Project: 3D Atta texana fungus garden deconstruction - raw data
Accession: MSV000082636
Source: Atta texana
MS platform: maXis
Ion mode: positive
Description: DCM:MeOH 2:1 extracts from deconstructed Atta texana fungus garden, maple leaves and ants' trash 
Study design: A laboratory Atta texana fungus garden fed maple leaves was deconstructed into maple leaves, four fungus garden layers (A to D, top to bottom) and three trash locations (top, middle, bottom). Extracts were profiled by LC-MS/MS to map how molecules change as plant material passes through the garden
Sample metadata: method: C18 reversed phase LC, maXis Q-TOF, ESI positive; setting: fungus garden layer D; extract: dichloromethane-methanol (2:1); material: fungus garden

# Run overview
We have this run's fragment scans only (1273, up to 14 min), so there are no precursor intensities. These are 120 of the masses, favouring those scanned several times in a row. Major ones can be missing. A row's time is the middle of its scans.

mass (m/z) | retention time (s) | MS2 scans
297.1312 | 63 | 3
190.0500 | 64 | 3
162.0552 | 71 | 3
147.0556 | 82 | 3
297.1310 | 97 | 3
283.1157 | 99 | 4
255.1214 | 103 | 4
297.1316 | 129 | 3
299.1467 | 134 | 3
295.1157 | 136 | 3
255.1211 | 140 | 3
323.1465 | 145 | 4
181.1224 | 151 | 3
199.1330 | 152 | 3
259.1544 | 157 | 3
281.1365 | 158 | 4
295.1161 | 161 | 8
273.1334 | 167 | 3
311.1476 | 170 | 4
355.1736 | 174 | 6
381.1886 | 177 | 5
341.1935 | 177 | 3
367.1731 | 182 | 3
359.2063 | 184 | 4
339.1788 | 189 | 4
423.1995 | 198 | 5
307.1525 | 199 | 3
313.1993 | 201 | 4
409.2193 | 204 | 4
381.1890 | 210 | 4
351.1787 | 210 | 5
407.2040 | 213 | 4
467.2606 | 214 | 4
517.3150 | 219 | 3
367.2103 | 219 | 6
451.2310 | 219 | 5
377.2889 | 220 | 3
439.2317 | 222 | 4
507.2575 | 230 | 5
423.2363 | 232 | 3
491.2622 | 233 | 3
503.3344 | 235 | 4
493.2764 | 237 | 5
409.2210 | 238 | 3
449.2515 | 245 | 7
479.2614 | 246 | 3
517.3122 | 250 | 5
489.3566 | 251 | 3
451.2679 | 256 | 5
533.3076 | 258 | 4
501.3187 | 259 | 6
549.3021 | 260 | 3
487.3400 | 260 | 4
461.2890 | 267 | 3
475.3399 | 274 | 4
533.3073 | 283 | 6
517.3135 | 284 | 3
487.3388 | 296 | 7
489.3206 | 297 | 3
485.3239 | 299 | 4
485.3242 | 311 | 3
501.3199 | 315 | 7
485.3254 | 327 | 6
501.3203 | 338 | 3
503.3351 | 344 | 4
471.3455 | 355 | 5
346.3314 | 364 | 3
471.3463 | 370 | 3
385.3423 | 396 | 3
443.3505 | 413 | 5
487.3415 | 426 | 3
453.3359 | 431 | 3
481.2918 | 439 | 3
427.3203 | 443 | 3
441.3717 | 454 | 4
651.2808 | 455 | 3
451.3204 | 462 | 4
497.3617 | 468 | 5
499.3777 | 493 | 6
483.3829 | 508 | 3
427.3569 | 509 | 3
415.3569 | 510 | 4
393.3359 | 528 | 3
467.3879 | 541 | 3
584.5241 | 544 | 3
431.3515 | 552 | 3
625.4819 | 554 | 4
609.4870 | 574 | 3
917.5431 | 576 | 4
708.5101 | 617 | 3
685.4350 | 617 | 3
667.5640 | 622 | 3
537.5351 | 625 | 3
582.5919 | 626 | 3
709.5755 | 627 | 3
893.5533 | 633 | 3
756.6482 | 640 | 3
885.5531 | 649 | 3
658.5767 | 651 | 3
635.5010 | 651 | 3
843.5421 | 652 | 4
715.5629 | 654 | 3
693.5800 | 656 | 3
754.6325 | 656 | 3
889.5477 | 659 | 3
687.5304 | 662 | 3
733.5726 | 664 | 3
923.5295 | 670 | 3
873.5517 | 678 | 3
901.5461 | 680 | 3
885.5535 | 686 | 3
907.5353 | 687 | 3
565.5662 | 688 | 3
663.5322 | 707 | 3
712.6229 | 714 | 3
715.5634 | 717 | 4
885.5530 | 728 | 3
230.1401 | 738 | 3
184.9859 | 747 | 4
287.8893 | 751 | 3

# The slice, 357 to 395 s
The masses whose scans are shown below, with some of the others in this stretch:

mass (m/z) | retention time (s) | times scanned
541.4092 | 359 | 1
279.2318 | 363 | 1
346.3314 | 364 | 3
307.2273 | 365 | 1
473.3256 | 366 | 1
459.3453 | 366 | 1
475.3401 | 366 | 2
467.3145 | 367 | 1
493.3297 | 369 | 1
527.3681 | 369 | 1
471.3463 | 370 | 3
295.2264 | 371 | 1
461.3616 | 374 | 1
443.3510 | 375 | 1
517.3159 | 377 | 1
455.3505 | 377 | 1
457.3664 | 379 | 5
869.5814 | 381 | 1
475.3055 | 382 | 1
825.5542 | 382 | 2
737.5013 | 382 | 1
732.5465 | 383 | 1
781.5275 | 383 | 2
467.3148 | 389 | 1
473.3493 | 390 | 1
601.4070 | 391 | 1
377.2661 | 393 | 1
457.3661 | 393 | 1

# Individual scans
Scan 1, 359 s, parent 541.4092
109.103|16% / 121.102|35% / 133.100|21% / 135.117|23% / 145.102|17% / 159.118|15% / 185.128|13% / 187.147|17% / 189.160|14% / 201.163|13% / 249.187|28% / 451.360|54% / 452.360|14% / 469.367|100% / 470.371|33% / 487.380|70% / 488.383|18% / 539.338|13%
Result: Ion formula probably C31H57O7+. This scan alone may not settle the call.
Assigned peaks: 201.163 C15H21+ | 469.367 C31H49O3+ | 487.380 C31H51O4+ loss of 3 H2O

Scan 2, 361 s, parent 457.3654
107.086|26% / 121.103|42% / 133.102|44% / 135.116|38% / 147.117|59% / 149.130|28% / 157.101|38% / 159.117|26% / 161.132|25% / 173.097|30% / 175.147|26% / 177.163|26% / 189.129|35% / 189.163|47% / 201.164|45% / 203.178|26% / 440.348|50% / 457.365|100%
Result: Ion formula probably C30H49O3+.
Assigned peaks: 107.086 C8H11+ | 157.101 C12H13+ | 159.117 C12H15+ | 161.132 C12H17+ | 175.147 C13H19+ | 177.163 C13H21+ | 189.163 C14H21+ | 201.164 C15H21+ | 457.365 precursor

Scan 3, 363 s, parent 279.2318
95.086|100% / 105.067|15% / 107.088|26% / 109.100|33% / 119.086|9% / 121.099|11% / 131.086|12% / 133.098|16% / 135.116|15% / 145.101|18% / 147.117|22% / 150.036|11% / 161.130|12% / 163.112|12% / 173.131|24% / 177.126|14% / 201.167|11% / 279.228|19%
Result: The ion is C18H31O2+. This scan alone may not settle the call.
Assigned peaks: 95.086 C7H11+ loss of C11H20O2 | 109.100 C8H13+ loss of C10H18O2 | 119.086 C9H11+ loss of C9H20O2 | 131.086 C10H11+ | 163.112 C11H15O+ loss of C7H16O | 177.126 C12H17O+ loss of C6H14O | 279.228 precursor

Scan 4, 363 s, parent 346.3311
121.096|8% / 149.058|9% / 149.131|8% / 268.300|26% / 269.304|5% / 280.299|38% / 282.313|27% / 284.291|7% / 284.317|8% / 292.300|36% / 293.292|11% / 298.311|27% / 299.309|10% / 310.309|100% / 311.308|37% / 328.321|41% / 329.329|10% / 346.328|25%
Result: Likely formula C20H43NO3 ([M+H]+, ion C20H44NO3+).
Assigned peaks: 268.300 C18H38N+ loss of C2H6O3 | 280.299 C19H38N+ | 292.300 C20H38N+ loss of 3 H2O | 298.311 C19H40NO+ loss of CH4O2 | 310.309 C20H40NO+ loss of 2 H2O | 328.321 C20H42NO2+ loss of H2O | 346.328 precursor

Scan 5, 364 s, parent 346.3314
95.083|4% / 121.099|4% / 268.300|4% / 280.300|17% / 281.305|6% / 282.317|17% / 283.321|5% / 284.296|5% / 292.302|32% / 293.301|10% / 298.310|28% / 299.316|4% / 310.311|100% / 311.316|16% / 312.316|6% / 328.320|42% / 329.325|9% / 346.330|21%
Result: Likely formula C20H43NO3 ([M+H]+, ion C20H44NO3+).
Assigned peaks: 268.300 C18H38N+ loss of C2H6O3 | 280.300 C19H38N+ | 284.296 C18H38NO+ loss of C2H6O2 | 298.310 C19H40NO+ loss of CH4O2 | 310.311 C20H40NO+ loss of 2 H2O | 328.320 C20H42NO2+ loss of H2O | 346.330 precursor

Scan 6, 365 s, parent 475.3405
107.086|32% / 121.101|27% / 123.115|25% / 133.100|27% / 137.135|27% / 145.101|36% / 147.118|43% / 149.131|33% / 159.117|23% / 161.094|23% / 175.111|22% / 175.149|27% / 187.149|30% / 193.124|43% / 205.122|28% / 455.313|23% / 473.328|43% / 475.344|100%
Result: The ion is C29H47O5+.

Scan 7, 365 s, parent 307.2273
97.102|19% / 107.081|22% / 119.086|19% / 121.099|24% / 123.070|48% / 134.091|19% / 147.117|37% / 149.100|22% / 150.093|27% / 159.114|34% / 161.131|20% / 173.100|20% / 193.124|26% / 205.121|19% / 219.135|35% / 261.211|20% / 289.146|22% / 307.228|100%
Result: Ion formula probably C19H31O3+. This scan alone may not settle the call.

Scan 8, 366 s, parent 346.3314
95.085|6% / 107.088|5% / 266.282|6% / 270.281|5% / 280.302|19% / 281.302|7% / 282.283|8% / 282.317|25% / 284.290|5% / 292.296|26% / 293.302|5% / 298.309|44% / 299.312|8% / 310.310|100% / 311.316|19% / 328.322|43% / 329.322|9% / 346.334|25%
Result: The ion is C20H44NO3+. This scan alone may not settle the call.
Assigned peaks: 95.085 C7H11+ | 298.309 C19H40NO+ loss of CH4O2 | 310.310 C20H40NO+ loss of 2 H2O | 328.322 C20H42NO2+ loss of H2O | 346.334 precursor

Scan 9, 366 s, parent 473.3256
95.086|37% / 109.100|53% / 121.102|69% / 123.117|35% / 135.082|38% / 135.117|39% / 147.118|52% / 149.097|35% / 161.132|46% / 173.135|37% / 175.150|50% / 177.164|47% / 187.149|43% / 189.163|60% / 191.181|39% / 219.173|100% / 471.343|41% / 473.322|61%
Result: Fragments with one fitting formula: 161.132 C12H17+, 123.117 C9H15+, 109.100 C8H13+, 95.086 C7H11+. Formula: undetermined. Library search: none.

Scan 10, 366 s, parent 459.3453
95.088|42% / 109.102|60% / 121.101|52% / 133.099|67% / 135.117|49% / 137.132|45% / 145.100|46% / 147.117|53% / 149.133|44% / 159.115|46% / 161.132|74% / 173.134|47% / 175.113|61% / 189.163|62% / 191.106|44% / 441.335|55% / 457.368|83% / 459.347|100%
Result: The ion is C29H47O4+.
Assigned peaks: 137.132 C10H17+ | 161.132 C12H17+ | 189.163 C14H21+ | 191.106 C12H15O2+ | 441.335 C29H45O3+ loss of H2O | 459.347 precursor

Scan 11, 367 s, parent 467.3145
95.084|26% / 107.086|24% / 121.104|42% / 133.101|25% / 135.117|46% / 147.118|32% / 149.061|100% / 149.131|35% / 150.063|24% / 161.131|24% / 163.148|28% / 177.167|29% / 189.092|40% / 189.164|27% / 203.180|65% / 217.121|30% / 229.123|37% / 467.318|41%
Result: Ion formula probably C30H43O4+.

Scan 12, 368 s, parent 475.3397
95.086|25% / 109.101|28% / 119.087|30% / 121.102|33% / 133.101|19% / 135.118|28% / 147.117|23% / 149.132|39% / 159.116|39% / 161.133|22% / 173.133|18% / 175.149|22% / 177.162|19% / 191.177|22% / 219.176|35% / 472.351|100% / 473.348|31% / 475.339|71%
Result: The ion is C29H47O5+. This scan alone may not settle the call.

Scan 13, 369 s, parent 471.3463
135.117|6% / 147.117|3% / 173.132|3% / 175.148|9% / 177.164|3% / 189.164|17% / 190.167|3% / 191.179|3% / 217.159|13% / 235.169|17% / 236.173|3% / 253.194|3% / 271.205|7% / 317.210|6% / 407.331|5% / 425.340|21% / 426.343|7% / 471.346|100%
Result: Likely enoxolone, CC1(C(=O)O)CCC2(C)CCC3(C)C(=CC(=O)C4C5(C)CCC(O)C(C)(C)C5CCC43C)C2C1 (C30H46O4, [M+H]+).
Assigned peaks: 173.132 C13H17+ | 175.148 C13H19+ | 177.164 C13H21+ | 189.164 C14H21+ | 191.179 C14H23+ | 217.159 C15H21O+ | 235.169 C15H23O2+ | 253.194 C19H25+ | 271.205 C19H27O+ | 317.210 C20H29O3+ loss of C10H18O | 407.331 C29H43O+ loss of CH2O2 + H2O | 425.340 C29H45O2+ loss of CH2O2 | 471.346 precursor
Candidates for C30H46O4 [M+H]+, with the chance of each: enoxolone, CC1(C(=O)O)CCC2(C)CCC3(C)C(=CC(=O)C4C5(C)CCC(O)C(C)(C)C5CCC43C)C2C1: 87% | other: 13%

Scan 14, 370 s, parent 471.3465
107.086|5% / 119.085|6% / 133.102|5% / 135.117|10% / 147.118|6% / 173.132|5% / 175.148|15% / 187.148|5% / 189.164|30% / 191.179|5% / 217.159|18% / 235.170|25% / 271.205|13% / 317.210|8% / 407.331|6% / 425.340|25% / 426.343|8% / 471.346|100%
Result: Likely enoxolone, CC1(C(=O)O)CCC2(C)CCC3(C)C(=CC(=O)C4C5(C)CCC(O)C(C)(C)C5CCC43C)C2C1 (C30H46O4, [M+H]+).
Assigned peaks: 107.086 C8H11+ | 119.085 C9H11+ | 173.132 C13H17+ | 175.148 C13H19+ | 187.148 C14H19+ | 189.164 C14H21+ | 191.179 C14H23+ | 217.159 C15H21O+ | 235.170 C15H23O2+ | 271.205 C19H27O+ | 317.210 C20H29O3+ loss of C10H18O | 407.331 C29H43O+ loss of CH2O2 + H2O | 425.340 C29H45O2+ loss of CH2O2 | 471.346 precursor
Candidates for C30H46O4 [M+H]+, with the chance of each: enoxolone, CC1(C(=O)O)CCC2(C)CCC3(C)C(=CC(=O)C4C5(C)CCC(O)C(C)(C)C5CCC43C)C2C1: 87% | other: 13%

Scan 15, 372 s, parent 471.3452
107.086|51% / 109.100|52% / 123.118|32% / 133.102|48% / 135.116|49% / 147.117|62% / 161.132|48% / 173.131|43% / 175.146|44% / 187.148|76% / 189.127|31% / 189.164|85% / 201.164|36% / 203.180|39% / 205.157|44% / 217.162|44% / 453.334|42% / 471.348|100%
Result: The ion is C30H47O4+.
Assigned peaks: 109.100 C8H13+ | 161.132 C12H17+ | 173.131 C13H17+ | 187.148 C14H19+ | 189.127 C13H17O+ | 189.164 C14H21+ | 201.164 C15H21+ | 203.180 C15H23+ | 205.157 C14H21O+ | 453.334 C30H45O3+ loss of H2O | 471.348 precursor

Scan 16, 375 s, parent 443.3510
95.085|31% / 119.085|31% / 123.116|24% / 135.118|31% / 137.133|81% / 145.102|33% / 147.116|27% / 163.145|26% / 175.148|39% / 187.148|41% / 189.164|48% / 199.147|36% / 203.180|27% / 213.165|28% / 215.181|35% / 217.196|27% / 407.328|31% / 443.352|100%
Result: The ion is C29H47O3+.
Assigned peaks: 95.085 C7H11+ | 119.085 C9H11+ | 123.116 C9H15+ | 137.133 C10H17+ | 175.148 C13H19+ | 187.148 C14H19+ | 189.164 C14H21+ | 199.147 C15H19+ | 203.180 C15H23+ | 213.165 C16H21+ | 217.196 C16H25+ | 443.352 precursor

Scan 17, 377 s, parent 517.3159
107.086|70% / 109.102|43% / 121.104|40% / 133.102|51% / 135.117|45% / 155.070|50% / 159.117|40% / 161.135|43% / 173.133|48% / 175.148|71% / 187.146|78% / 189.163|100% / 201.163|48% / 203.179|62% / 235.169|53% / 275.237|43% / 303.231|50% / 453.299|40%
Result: Ion formula probably C30H45O7+.
Assigned peaks: 107.086 C8H11+ | 155.070 C8H11O3+ | 159.117 C12H15+ | 173.133 C13H17+ | 175.148 C13H19+ | 189.163 C14H21+ | 201.163 C15H21+ | 203.179 C15H23+ | 235.169 C15H23O2+ | 275.237 C19H31O+ | 303.231 C20H31O2+ | 453.299 C29H41O4+ loss of CH2O2 + H2O

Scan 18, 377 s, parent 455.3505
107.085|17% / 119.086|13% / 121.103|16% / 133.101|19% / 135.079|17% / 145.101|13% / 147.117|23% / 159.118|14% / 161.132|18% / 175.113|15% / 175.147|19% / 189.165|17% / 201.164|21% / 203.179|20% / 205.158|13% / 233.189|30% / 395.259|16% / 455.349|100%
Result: The ion is C30H47O3+.
Assigned peaks: 107.085 C8H11+ | 119.086 C9H11+ | 161.132 C12H17+ | 175.113 C12H15O+ | 201.164 C15H21+ | 203.179 C15H23+ | 205.158 C14H21O+ | 233.189 C16H25O+ | 455.349 precursor

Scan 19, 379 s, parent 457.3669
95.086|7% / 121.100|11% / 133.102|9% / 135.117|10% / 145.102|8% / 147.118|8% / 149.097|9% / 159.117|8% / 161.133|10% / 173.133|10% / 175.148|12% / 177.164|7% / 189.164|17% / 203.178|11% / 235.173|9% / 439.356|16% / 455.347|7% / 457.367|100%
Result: Likely formula C30H48O3 ([M+H]+, ion C30H49O3+).
Assigned peaks: 95.086 C7H11+ | 149.097 C10H13O+ | 159.117 C12H15+ | 161.133 C12H17+ | 173.133 C13H17+ | 175.148 C13H19+ | 177.164 C13H21+ | 189.164 C14H21+ | 439.356 C30H47O2+ loss of H2O | 457.367 precursor

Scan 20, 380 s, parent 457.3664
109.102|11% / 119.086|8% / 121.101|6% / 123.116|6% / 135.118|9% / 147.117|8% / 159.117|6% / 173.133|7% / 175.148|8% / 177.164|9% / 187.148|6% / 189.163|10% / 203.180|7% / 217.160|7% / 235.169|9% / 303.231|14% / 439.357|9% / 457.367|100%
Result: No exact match. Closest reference: 22-Hydoxy-2-hopen-1-one, CC(C)(O)C1CCC2(C)C1CCC1(C)C2CCC2C3(C)C(=O)C=CC(C)(C)C3CCC21C ([M+H]+ 441.3727), shifted by +15.9949 (+O). (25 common, 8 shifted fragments) That gives C30H48O3 ([M+H]+). Treat the relationship as a lead only.
Assigned peaks: 109.102 C8H13+ | 119.086 C9H11+ | 159.117 C12H15+ | 173.133 C13H17+ | 175.148 C13H19+ | 177.164 C13H21+ | 187.148 C14H19+ | 189.163 C14H21+ | 217.160 C15H21O+ | 235.169 C15H23O2+ | 439.357 C30H47O2+ loss of H2O | 457.367 precursor

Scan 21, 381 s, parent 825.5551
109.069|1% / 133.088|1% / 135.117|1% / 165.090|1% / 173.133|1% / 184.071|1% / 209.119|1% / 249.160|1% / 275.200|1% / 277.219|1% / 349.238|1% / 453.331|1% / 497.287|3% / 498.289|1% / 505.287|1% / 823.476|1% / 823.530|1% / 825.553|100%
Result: Fragments with one fitting formula: 173.133 C13H17+. Formula: undetermined. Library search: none.

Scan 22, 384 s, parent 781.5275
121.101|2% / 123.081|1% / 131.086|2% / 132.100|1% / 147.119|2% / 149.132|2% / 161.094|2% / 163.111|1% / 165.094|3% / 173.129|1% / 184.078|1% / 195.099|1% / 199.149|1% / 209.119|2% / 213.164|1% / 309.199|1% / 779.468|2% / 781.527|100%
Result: Ion formula probably C38H78NaO14+. Another ion of the same compound would help confirm this.

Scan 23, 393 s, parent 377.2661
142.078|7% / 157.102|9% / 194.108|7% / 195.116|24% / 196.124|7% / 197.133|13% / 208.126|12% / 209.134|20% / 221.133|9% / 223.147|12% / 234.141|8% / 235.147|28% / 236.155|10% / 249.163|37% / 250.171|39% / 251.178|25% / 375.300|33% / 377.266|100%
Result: Ion formula probably C21H38NaO4+. Another ion of the same compound would help confirm this. Some main peaks are unassigned, so the spectrum may be mixed.

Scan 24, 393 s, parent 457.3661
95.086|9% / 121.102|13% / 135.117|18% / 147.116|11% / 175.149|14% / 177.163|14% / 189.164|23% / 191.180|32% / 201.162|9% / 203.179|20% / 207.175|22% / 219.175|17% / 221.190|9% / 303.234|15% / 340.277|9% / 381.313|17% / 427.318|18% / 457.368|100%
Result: Likely formula C30H48O3 ([M+H]+, ion C30H49O3+).
Assigned peaks: 95.086 C7H11+ | 175.149 C13H19+ | 189.164 C14H21+ | 191.180 C14H23+ | 203.179 C15H23+ | 219.175 C15H23O+ | 221.190 C15H25O+ | 340.277 C24H36O+• | 381.313 C27H41O+ loss of C3H8O2 | 427.318 C28H43O3+ loss of C2H6 | 457.368 precursor

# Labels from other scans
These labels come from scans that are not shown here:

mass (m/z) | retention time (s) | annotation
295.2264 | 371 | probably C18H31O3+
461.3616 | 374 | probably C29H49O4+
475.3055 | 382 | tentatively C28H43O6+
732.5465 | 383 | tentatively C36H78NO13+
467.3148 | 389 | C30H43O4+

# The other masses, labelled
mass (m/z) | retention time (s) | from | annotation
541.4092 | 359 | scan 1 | tentatively C31H57O7+
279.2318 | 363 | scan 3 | probably C18H31O2+
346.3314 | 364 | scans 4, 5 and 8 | probably C20H43NO3 [M+H]+
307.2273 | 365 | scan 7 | tentatively C19H31O3+
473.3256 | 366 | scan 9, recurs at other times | unassigned (perhaps background, or a peak's tail)
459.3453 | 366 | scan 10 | C29H47O4+
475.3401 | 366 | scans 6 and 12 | probably C29H47O5+
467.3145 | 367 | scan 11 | tentatively C30H43O4+
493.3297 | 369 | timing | probably [M+Na]+ of the molecule that gives 471.3463 (likely enoxolone)
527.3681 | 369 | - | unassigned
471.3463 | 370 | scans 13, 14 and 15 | likely enoxolone, C30H46O4 [M+H]+
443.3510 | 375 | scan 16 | C29H47O3+
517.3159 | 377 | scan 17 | tentatively C30H45O7+
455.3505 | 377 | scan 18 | C30H47O3+
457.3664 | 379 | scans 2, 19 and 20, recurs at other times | probably C30H48O3 [M+H]+ (perhaps background, or a peak's tail)
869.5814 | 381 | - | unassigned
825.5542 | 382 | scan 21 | unassigned
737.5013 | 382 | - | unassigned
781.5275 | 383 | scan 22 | tentatively C38H78NaO14+
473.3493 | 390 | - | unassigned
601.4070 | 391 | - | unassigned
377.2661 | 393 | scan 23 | tentatively C21H38NaO4+ (the spectrum may be mixed)
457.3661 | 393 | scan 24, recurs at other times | probably C30H48O3 [M+H]+ (perhaps background, or a peak's tail)

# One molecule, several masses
- At 370 s, 2 masses probably come from one molecule, likely enoxolone (C30H46O4): 471.3463 [M+H]+ and 493.3297 [M+Na]+.